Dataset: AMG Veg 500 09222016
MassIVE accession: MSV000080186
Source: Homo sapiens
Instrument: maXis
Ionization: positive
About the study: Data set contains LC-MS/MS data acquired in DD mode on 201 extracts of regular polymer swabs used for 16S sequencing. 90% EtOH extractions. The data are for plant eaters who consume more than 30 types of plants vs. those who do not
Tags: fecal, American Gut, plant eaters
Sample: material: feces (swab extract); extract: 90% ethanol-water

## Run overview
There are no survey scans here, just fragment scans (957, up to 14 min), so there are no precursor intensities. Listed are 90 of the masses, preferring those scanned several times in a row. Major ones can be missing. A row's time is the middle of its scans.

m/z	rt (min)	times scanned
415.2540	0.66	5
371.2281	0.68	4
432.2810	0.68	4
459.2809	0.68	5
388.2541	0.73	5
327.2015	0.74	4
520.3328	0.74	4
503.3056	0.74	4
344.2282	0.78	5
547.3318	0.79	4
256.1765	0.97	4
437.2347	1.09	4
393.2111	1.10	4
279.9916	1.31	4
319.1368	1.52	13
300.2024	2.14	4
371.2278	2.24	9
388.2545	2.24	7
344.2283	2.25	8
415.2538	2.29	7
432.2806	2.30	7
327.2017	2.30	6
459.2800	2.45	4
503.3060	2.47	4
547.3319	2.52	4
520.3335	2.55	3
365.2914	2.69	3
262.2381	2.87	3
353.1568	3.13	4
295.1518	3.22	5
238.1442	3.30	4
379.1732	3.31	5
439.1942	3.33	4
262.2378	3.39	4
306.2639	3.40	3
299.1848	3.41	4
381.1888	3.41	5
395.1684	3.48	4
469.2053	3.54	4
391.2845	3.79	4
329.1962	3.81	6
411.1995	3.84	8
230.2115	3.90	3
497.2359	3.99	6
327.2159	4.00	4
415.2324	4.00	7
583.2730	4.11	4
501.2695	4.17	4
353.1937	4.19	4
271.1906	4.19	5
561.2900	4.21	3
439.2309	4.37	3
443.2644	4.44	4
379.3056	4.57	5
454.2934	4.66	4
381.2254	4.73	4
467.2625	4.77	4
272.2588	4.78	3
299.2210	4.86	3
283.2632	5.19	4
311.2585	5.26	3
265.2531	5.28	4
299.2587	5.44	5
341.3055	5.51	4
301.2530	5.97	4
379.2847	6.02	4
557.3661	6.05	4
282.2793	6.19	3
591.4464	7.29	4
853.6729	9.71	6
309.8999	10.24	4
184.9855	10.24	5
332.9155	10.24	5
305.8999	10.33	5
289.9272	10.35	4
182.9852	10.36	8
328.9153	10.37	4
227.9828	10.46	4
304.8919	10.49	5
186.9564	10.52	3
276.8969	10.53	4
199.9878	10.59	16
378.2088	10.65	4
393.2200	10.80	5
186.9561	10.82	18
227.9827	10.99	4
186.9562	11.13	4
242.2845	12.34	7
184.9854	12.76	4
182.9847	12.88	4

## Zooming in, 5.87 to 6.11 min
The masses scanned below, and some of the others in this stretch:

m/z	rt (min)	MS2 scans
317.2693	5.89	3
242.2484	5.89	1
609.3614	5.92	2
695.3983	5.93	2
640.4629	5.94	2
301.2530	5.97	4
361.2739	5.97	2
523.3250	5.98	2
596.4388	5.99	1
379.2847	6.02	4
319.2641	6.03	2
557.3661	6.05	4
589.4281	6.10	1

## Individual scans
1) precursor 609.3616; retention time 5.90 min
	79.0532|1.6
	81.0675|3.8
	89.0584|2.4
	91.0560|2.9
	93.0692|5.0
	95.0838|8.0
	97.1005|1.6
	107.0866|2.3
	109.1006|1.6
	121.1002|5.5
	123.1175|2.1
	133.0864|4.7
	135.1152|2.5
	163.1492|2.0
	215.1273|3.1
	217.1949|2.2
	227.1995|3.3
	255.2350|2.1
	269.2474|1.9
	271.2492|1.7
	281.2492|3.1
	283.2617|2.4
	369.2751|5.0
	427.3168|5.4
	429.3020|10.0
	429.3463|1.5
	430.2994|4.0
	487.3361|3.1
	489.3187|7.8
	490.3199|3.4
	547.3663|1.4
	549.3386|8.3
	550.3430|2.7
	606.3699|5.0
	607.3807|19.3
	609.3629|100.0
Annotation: Losses from the precursor: C2H4O2 to 549.3386. Small ions: 133.0864 C6H13O3+, 121.1002 C9H13+, 109.1006 C8H13+, 97.1005 C7H13+, 93.0692 C7H9+, 89.0584 C4H9O2+, 79.0532 C6H7+. Possible markers: 133.0864 (polyethylene glycol unit). No confident formula. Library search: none.

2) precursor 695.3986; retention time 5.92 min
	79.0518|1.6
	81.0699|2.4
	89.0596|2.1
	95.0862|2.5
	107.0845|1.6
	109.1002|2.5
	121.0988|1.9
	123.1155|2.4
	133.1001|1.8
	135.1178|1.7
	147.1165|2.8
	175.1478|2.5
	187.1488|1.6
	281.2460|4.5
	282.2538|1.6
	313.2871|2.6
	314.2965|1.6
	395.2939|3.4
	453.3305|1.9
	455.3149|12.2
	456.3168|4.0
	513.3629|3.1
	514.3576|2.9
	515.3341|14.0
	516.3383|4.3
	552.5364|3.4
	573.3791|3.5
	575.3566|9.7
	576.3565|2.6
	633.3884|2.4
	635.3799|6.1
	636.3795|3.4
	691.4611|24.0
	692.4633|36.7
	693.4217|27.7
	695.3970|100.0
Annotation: Losses from the precursor: C6H12O6 to 515.3341. Small ions: 147.1165 C11H15+, 123.1155 C9H15+, 109.1002 C8H13+, 89.0596 C4H9O2+, 81.0699 C6H9+. No confident formula. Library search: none.

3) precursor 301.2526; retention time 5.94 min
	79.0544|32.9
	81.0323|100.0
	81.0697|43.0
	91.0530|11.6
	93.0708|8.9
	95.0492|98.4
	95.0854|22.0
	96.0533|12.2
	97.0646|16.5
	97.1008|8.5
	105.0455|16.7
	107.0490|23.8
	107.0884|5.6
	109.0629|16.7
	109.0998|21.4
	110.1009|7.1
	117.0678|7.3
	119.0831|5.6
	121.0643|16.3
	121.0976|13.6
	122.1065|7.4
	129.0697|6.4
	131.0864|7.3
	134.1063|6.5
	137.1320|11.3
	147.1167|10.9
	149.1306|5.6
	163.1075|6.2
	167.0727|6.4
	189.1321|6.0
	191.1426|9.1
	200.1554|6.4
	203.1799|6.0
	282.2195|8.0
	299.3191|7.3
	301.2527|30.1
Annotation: The ion is C21H33O+.
Chance of each structure for C21H32O [M+H]+:
  19% 2-[(1E,8Z,11Z)-heptadeca-1,8,11-trienyl]furan, CCCCCC=CCC=CCCCCCC=Cc1ccco1
  81% not listed
Peak assignments:
  m/z 301.2527 precursor
  m/z 203.1799 C15H23+
  m/z 191.1426 C13H19O+
  m/z 147.1167 C11H15+
  m/z 137.1320 C10H17+
  m/z 129.0697 C10H9+
  m/z 121.0643 C8H9O+
  m/z 107.0490 C7H7O+
  m/z 97.1008 C7H13+
  m/z 97.0646 C6H9O+
  m/z 95.0854 C7H11+
  m/z 95.0492 C6H7O+
  m/z 91.0530 C7H7+
  m/z 81.0697 C6H9+
  m/z 81.0323 C5H5O+
  m/z 79.0544 C6H7+

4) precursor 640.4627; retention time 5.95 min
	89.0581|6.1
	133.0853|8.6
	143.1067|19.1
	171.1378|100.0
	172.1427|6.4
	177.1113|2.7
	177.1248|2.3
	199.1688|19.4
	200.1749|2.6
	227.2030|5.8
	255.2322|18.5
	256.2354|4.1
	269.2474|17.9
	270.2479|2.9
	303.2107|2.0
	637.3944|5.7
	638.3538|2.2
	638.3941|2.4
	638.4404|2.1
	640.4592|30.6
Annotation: [M+NH4]+ of C32H62O11; a weak lead is CCCCCCCC(=O)OCCOCCOCCOCCOCCOCCOCCOCCOC(=O)CCCCCCC or something close to it. Class: Fatty Acyls.
Chance of each structure for C32H62O11 [M+NH4]+:
  35% CCCCCCCC(=O)OCCOCCOCCOCCOCCOCCOCCOCCOC(=O)CCCCCCC
  32% CCCCCCCCCC(=O)OCCOCCOCCOCCOCCOCCOCCOCCOC(=O)CCCCC
  33% not listed
Peak assignments:
  m/z 640.4592 precursor
  m/z 269.2474 C17H33O2+
  m/z 255.2322 C16H31O2+
  m/z 199.1688 C12H23O2+
  m/z 171.1378 C10H19O2+
  m/z 143.1067 C8H15O2+
  m/z 133.0853 C6H13O3+

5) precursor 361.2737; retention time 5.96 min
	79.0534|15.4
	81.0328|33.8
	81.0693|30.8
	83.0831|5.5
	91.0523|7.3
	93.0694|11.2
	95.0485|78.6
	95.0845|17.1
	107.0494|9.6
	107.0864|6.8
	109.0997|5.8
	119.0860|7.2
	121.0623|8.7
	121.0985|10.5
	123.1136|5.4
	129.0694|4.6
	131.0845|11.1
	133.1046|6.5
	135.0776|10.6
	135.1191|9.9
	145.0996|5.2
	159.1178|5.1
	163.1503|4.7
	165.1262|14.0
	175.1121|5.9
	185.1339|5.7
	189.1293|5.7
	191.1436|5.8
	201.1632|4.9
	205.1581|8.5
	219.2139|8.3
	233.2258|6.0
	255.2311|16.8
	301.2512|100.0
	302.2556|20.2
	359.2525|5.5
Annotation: Ion formula probably C23H37O3+.
Peak assignments:
  m/z 301.2512 C21H33O+
  m/z 255.2311 C16H31O2+
  m/z 233.2258 C17H29+
  m/z 205.1581 C14H21O+
  m/z 201.1632 C15H21+
  m/z 175.1121 C12H15O+
  m/z 165.1262 C11H17O+
  m/z 131.0845 C10H11+
  m/z 129.0694 C10H9+
  m/z 119.0860 C9H11+
  m/z 107.0494 C7H7O+
  m/z 95.0845 C7H11+
  m/z 95.0485 C6H7O+
  m/z 93.0694 C7H9+
  m/z 81.0693 C6H9+
  m/z 81.0328 C5H5O+
  m/z 79.0534 C6H7+

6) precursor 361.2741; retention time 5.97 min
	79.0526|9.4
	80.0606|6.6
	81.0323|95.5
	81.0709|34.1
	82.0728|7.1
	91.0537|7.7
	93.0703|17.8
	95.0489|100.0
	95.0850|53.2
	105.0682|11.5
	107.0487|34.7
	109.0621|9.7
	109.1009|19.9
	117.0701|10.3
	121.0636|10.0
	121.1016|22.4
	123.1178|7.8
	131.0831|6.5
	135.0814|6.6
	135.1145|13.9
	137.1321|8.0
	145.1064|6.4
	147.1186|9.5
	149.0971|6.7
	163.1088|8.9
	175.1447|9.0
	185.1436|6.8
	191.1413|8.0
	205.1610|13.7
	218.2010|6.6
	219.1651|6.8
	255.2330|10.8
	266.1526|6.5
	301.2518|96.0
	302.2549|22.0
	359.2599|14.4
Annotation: Ion formula probably C23H37O3+.
Peak assignments:
  m/z 301.2518 C21H33O+
  m/z 191.1413 C13H19O+
  m/z 137.1321 C10H17+
  m/z 121.1016 C9H13+
  m/z 121.0636 C8H9O+
  m/z 117.0701 C9H9+
  m/z 109.1009 C8H13+
  m/z 107.0487 C7H7O+
  m/z 95.0850 C7H11+
  m/z 95.0489 C6H7O+
  m/z 93.0703 C7H9+
  m/z 91.0537 C7H7+
  m/z 81.0323 C5H5O+

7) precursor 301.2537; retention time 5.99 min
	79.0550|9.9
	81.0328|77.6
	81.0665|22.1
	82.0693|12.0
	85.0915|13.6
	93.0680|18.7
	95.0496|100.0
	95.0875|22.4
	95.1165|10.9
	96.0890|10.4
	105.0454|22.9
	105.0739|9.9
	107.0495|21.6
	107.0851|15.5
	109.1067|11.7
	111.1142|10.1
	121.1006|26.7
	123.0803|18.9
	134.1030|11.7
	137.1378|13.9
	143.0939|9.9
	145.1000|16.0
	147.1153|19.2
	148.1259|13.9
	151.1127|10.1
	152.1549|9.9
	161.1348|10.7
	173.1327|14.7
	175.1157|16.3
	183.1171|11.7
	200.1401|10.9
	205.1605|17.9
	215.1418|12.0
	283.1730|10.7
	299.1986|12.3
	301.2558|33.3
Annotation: The ion is C21H33O+. This scan alone may not settle the call.

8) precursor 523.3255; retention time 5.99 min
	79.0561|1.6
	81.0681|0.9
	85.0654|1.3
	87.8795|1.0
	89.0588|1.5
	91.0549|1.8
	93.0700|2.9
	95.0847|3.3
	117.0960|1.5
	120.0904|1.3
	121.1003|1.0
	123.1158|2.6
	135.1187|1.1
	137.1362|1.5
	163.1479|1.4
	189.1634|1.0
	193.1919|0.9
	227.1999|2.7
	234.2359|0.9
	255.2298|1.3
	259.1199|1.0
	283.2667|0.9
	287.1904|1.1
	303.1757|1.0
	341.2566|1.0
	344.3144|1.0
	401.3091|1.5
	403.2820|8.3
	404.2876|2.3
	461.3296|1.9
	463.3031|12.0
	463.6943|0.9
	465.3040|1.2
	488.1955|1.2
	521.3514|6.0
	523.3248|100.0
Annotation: Ion formula probably C27H48NaO8+. This scan alone may not settle the call.
Chance of each structure for C27H48O8 [M+Na]+:
  24% 2,3-diacetyloxypropyl 12-acetyloxyoctadecanoate, CCCCCCC(CCCCCCCCCCC(=O)OCC(COC(C)=O)OC(C)=O)OC(C)=O
  3% CCCCCCCC(CCCCCCCCCC(=O)OCC(COC(C)=O)OC(C)=O)OC(C)=O
  73% not listed
Peak assignments:
  m/z 523.3248 precursor
  m/z 303.1757 C13H28NaO6+
  m/z 255.2298 C16H31O2+
  m/z 227.1999 C14H27O2+
  m/z 189.1634 C14H21+
  m/z 163.1479 C12H19+
  m/z 123.1158 C9H15+
  m/z 121.1003 C9H13+
  m/z 95.0847 C7H11+
  m/z 93.0700 C7H9+
  m/z 85.0654 C5H9O+

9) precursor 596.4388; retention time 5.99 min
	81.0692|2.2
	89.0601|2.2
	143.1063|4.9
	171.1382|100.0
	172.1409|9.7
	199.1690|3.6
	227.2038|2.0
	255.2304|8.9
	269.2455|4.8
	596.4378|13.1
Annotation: [M+NH4]+ of C30H58O10; best candidate, uncertain: CCCCCCCC(=O)OCCOCCOCCOCCOCCOCCOCCOC(=O)CCCCCCC.
Chance of each structure for C30H58O10 [M+NH4]+:
  50% CCCCCCCC(=O)OCCOCCOCCOCCOCCOCCOCCOC(=O)CCCCCCC
  22% CCCCCCCCCC(=O)OCCOCCOCCOCCOCCOCCOCCOC(=O)CCCCC
  4% CCCCCCCC(=O)OCCOCCOCCOCCOCCOCCOCCOC(=O)C(CC)CCCC
  24% not listed
Peak assignments:
  m/z 596.4378 precursor
  m/z 269.2455 C17H33O2+
  m/z 255.2304 C16H31O2+
  m/z 171.1382 C10H19O2+
  m/z 143.1063 C8H15O2+

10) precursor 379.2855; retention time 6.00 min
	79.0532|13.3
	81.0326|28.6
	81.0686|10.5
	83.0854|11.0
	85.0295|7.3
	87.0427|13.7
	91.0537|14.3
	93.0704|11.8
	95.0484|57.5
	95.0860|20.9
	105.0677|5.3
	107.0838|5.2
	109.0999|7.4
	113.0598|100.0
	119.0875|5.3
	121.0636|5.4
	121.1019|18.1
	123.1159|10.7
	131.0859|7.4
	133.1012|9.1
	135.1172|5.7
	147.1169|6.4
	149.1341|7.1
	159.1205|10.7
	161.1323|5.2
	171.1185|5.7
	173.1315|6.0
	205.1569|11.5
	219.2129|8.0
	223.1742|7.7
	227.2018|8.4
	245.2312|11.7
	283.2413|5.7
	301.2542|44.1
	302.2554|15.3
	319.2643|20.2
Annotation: [M+H]+ of C23H38O4; a weak lead is Persenone A, CCCCCC=CCC=CCCCCCC=CC(=O)CC(O)COC(C)=O or something close to it.
Peak assignments:
  m/z 283.2413 C21H31+
  m/z 205.1569 C14H21O+
  m/z 173.1315 C13H17+
  m/z 161.1323 C12H17+
  m/z 147.1169 C11H15+
  m/z 135.1172 C10H15+
  m/z 133.1012 C10H13+
  m/z 131.0859 C10H11+
  m/z 123.1159 C9H15+
  m/z 121.0636 C8H9O+
  m/z 113.0598 C6H9O2+
  m/z 109.0999 C8H13+
  m/z 95.0860 C7H11+
  m/z 95.0484 C6H7O+
  m/z 93.0704 C7H9+
  m/z 91.0537 C7H7+
  m/z 83.0854 C6H11+
  m/z 81.0686 C6H9+
  m/z 81.0326 C5H5O+
  m/z 79.0532 C6H7+

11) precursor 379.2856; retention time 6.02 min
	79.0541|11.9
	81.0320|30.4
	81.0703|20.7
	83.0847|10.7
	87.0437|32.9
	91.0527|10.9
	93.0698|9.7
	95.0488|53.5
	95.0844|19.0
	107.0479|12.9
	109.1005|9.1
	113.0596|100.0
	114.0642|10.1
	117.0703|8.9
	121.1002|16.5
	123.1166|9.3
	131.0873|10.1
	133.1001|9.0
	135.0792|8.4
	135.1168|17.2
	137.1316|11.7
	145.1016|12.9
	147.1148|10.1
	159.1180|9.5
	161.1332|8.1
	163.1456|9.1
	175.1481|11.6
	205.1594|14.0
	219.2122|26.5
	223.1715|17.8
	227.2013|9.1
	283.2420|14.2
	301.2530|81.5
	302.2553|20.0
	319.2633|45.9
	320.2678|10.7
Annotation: [M+H]+ of C23H38O4; a weak lead is Persenone A, CCCCCC=CCC=CCCCCCC=CC(=O)CC(O)COC(C)=O or something close to it.
Peak assignments:
  m/z 319.2633 C21H35O2+
  m/z 301.2530 C21H33O+
  m/z 283.2420 C21H31+
  m/z 175.1481 C13H19+
  m/z 145.1016 C11H13+
  m/z 137.1316 C10H17+
  m/z 135.1168 C10H15+
  m/z 135.0792 C9H11O+
  m/z 133.1001 C10H13+
  m/z 123.1166 C9H15+
  m/z 121.1002 C9H13+
  m/z 117.0703 C9H9+
  m/z 113.0596 C6H9O2+
  m/z 109.1005 C8H13+
  m/z 107.0479 C7H7O+
  m/z 95.0844 C7H11+
  m/z 95.0488 C6H7O+
  m/z 93.0698 C7H9+
  m/z 87.0437 C4H7O2+
  m/z 83.0847 C6H11+
  m/z 81.0703 C6H9+
  m/z 79.0541 C6H7+

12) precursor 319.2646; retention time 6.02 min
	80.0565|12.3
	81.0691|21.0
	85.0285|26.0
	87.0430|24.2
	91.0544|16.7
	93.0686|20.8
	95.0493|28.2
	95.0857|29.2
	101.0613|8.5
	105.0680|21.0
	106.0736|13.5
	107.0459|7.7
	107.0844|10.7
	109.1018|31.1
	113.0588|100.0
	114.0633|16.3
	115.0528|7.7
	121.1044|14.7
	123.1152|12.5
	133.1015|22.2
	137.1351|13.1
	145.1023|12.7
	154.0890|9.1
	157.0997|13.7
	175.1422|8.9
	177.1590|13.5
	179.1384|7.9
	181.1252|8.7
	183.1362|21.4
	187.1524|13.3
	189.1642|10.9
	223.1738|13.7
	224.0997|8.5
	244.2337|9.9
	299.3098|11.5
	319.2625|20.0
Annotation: The ion is C21H35O2+. This scan alone may not settle the call.
Peak assignments:
  m/z 319.2625 precursor
  m/z 189.1642 C14H21+
  m/z 157.0997 C12H13+
  m/z 133.1015 C10H13+
  m/z 113.0588 C6H9O2+
  m/z 109.1018 C8H13+
  m/z 107.0844 C8H11+
  m/z 95.0857 C7H11+
  m/z 95.0493 C6H7O+
  m/z 93.0686 C7H9+
  m/z 91.0544 C7H7+
  m/z 87.0430 C4H7O2+
  m/z 85.0285 C4H5O2+
  m/z 81.0691 C6H9+

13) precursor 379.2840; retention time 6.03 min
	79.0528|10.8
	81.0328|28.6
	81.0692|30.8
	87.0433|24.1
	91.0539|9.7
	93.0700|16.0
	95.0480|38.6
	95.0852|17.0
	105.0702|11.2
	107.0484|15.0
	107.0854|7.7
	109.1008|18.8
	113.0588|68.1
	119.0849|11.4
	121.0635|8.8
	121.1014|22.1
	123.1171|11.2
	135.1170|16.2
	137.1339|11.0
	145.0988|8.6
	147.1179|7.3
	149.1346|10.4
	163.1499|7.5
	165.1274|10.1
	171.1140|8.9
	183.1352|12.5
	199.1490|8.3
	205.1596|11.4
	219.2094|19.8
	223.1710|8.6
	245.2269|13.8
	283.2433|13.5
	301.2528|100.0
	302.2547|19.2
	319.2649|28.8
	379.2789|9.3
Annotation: [M+H]+ of C23H38O4; a weak lead is Persenone A, CCCCCC=CCC=CCCCCCC=CC(=O)CC(O)COC(C)=O or something close to it.
Peak assignments:
  m/z 379.2789 precursor
  m/z 301.2528 C21H33O+
  m/z 245.2269 C18H29+
  m/z 219.2094 C16H27+
  m/z 165.1274 C11H17O+
  m/z 135.1170 C10H15+
  m/z 123.1171 C9H15+
  m/z 121.1014 C9H13+
  m/z 121.0635 C8H9O+
  m/z 119.0849 C9H11+
  m/z 113.0588 C6H9O2+
  m/z 109.1008 C8H13+
  m/z 107.0854 C8H11+
  m/z 107.0484 C7H7O+
  m/z 105.0702 C8H9+
  m/z 95.0852 C7H11+
  m/z 95.0480 C6H7O+
  m/z 93.0700 C7H9+
  m/z 91.0539 C7H7+
  m/z 87.0433 C4H7O2+
  m/z 81.0692 C6H9+
  m/z 81.0328 C5H5O+

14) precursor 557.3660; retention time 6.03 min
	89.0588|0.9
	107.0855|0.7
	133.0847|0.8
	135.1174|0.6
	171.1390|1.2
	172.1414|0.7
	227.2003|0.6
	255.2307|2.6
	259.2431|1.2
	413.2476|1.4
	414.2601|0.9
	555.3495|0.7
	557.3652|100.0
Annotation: Ion formula probably C28H54NaO9+.
Peak assignments:
  m/z 557.3652 precursor
  m/z 413.2476 C20H38NaO7+
  m/z 255.2307 C16H31O2+
  m/z 227.2003 C14H27O2+
  m/z 133.0847 C6H13O3+
  m/z 107.0855 C8H11+
  m/z 89.0588 C4H9O2+

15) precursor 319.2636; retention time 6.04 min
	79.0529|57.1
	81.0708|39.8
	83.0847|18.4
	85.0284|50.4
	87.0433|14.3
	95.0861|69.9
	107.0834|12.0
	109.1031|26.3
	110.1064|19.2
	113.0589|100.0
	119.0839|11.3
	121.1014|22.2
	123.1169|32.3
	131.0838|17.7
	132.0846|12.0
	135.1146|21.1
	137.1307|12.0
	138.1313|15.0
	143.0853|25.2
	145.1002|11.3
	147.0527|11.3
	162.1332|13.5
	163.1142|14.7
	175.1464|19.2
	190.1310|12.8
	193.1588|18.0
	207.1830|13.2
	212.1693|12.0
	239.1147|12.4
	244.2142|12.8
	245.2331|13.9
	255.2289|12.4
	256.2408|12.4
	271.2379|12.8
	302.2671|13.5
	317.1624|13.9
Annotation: The ion is C21H35O2+.

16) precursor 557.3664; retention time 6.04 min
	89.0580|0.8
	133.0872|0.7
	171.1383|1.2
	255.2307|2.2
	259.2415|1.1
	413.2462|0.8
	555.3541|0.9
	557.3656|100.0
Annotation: Ion formula probably C28H54NaO9+.
Peak assignments:
  m/z 557.3656 precursor
  m/z 259.2415 C19H31+
  m/z 255.2307 C16H31O2+
  m/z 171.1383 C10H19O2+

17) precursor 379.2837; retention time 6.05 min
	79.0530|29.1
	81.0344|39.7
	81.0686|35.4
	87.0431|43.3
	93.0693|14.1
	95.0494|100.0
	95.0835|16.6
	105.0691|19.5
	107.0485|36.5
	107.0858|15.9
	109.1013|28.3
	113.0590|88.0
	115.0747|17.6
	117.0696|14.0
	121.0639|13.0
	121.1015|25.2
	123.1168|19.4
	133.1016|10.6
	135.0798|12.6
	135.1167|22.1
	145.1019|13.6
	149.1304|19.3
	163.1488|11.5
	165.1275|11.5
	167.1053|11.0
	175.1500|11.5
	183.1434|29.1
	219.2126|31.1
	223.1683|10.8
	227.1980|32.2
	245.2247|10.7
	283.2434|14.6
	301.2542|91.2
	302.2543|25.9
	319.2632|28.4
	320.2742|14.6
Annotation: C23H39O4+; most likely C23H38O4 as [M+H]+. No structure assigned.
Chance of each structure for C23H38O4 [M+H]+:
  51% Persenone A, CCCCCC=CCC=CCCCCCC=CC(=O)CC(O)COC(C)=O
  49% not listed
Peak assignments:
  m/z 319.2632 C21H35O2+
  m/z 245.2247 C18H29+
  m/z 223.1683 C14H23O2+
  m/z 167.1053 C10H15O2+
  m/z 165.1275 C11H17O+
  m/z 135.1167 C10H15+
  m/z 135.0798 C9H11O+
  m/z 133.1016 C10H13+
  m/z 123.1168 C9H15+
  m/z 121.1015 C9H13+
  m/z 121.0639 C8H9O+
  m/z 117.0696 C9H9+
  m/z 115.0747 C6H11O2+
  m/z 113.0590 C6H9O2+
  m/z 109.1013 C8H13+
  m/z 107.0858 C8H11+
  m/z 107.0485 C7H7O+
  m/z 105.0691 C8H9+
  m/z 95.0494 C6H7O+
  m/z 93.0693 C7H9+
  m/z 87.0431 C4H7O2+
  m/z 81.0686 C6H9+
  m/z 79.0530 C6H7+

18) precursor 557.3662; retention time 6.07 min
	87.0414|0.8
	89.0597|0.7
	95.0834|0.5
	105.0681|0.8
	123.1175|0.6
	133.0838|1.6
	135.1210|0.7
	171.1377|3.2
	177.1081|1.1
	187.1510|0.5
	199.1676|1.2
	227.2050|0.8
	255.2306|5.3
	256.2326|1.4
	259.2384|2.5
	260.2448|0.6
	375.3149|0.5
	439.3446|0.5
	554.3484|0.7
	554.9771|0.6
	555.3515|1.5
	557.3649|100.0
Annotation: [M+Na]+ of C28H54O9; a weak lead is CCCCCCCCCCCCCCCC(=O)OCCOCCOCCOCCOCCOCC(=O)O or something close to it. This scan alone may not settle the call.
Peak assignments:
  m/z 557.3649 precursor
  m/z 255.2306 C16H31O2+
  m/z 199.1676 C12H23O2+
  m/z 171.1377 C10H19O2+
  m/z 89.0597 C4H9O2+

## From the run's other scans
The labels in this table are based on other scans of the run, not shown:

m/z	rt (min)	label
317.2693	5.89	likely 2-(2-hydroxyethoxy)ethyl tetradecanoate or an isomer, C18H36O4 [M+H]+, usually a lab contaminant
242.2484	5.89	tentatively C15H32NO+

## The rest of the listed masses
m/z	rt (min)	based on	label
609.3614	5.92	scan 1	not assigned
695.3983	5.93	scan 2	not assigned
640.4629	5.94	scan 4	tentatively CCCCCCCC(=O)OCCOCCOCCOCCOCCOCCOCCOCCOC(=O)CCCCCCC or an isomer, C32H62O11 [M+NH4]+, usually a lab contaminant
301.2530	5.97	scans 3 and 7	C21H33O+
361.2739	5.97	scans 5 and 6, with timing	probably [M+H-H2O]+ of the molecule that gives 379.2847 (tentatively Persenone A or an isomer)
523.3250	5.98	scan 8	tentatively C27H48NaO8+
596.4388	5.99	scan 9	tentatively CCCCCCCC(=O)OCCOCCOCCOCCOCCOCCOCCOC(=O)CCCCCCC, C30H58O10 [M+NH4]+, usually a lab contaminant
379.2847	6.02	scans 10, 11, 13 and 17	tentatively Persenone A or an isomer, C23H38O4 [M+H]+
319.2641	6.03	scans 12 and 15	probably C21H35O2+
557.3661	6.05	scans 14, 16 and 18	tentatively CCCCCCCCCCCCCCCC(=O)OCCOCCOCCOCCOCCOCC(=O)O or an isomer, C28H54O9 [M+Na]+, usually a lab contaminant
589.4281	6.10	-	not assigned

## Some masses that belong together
- At 6.02 min, 2 masses probably come from one molecule, tentatively Persenone A or an isomer (C23H38O4): 379.2847 [M+H]+ and 361.2739 [M+H-H2O]+.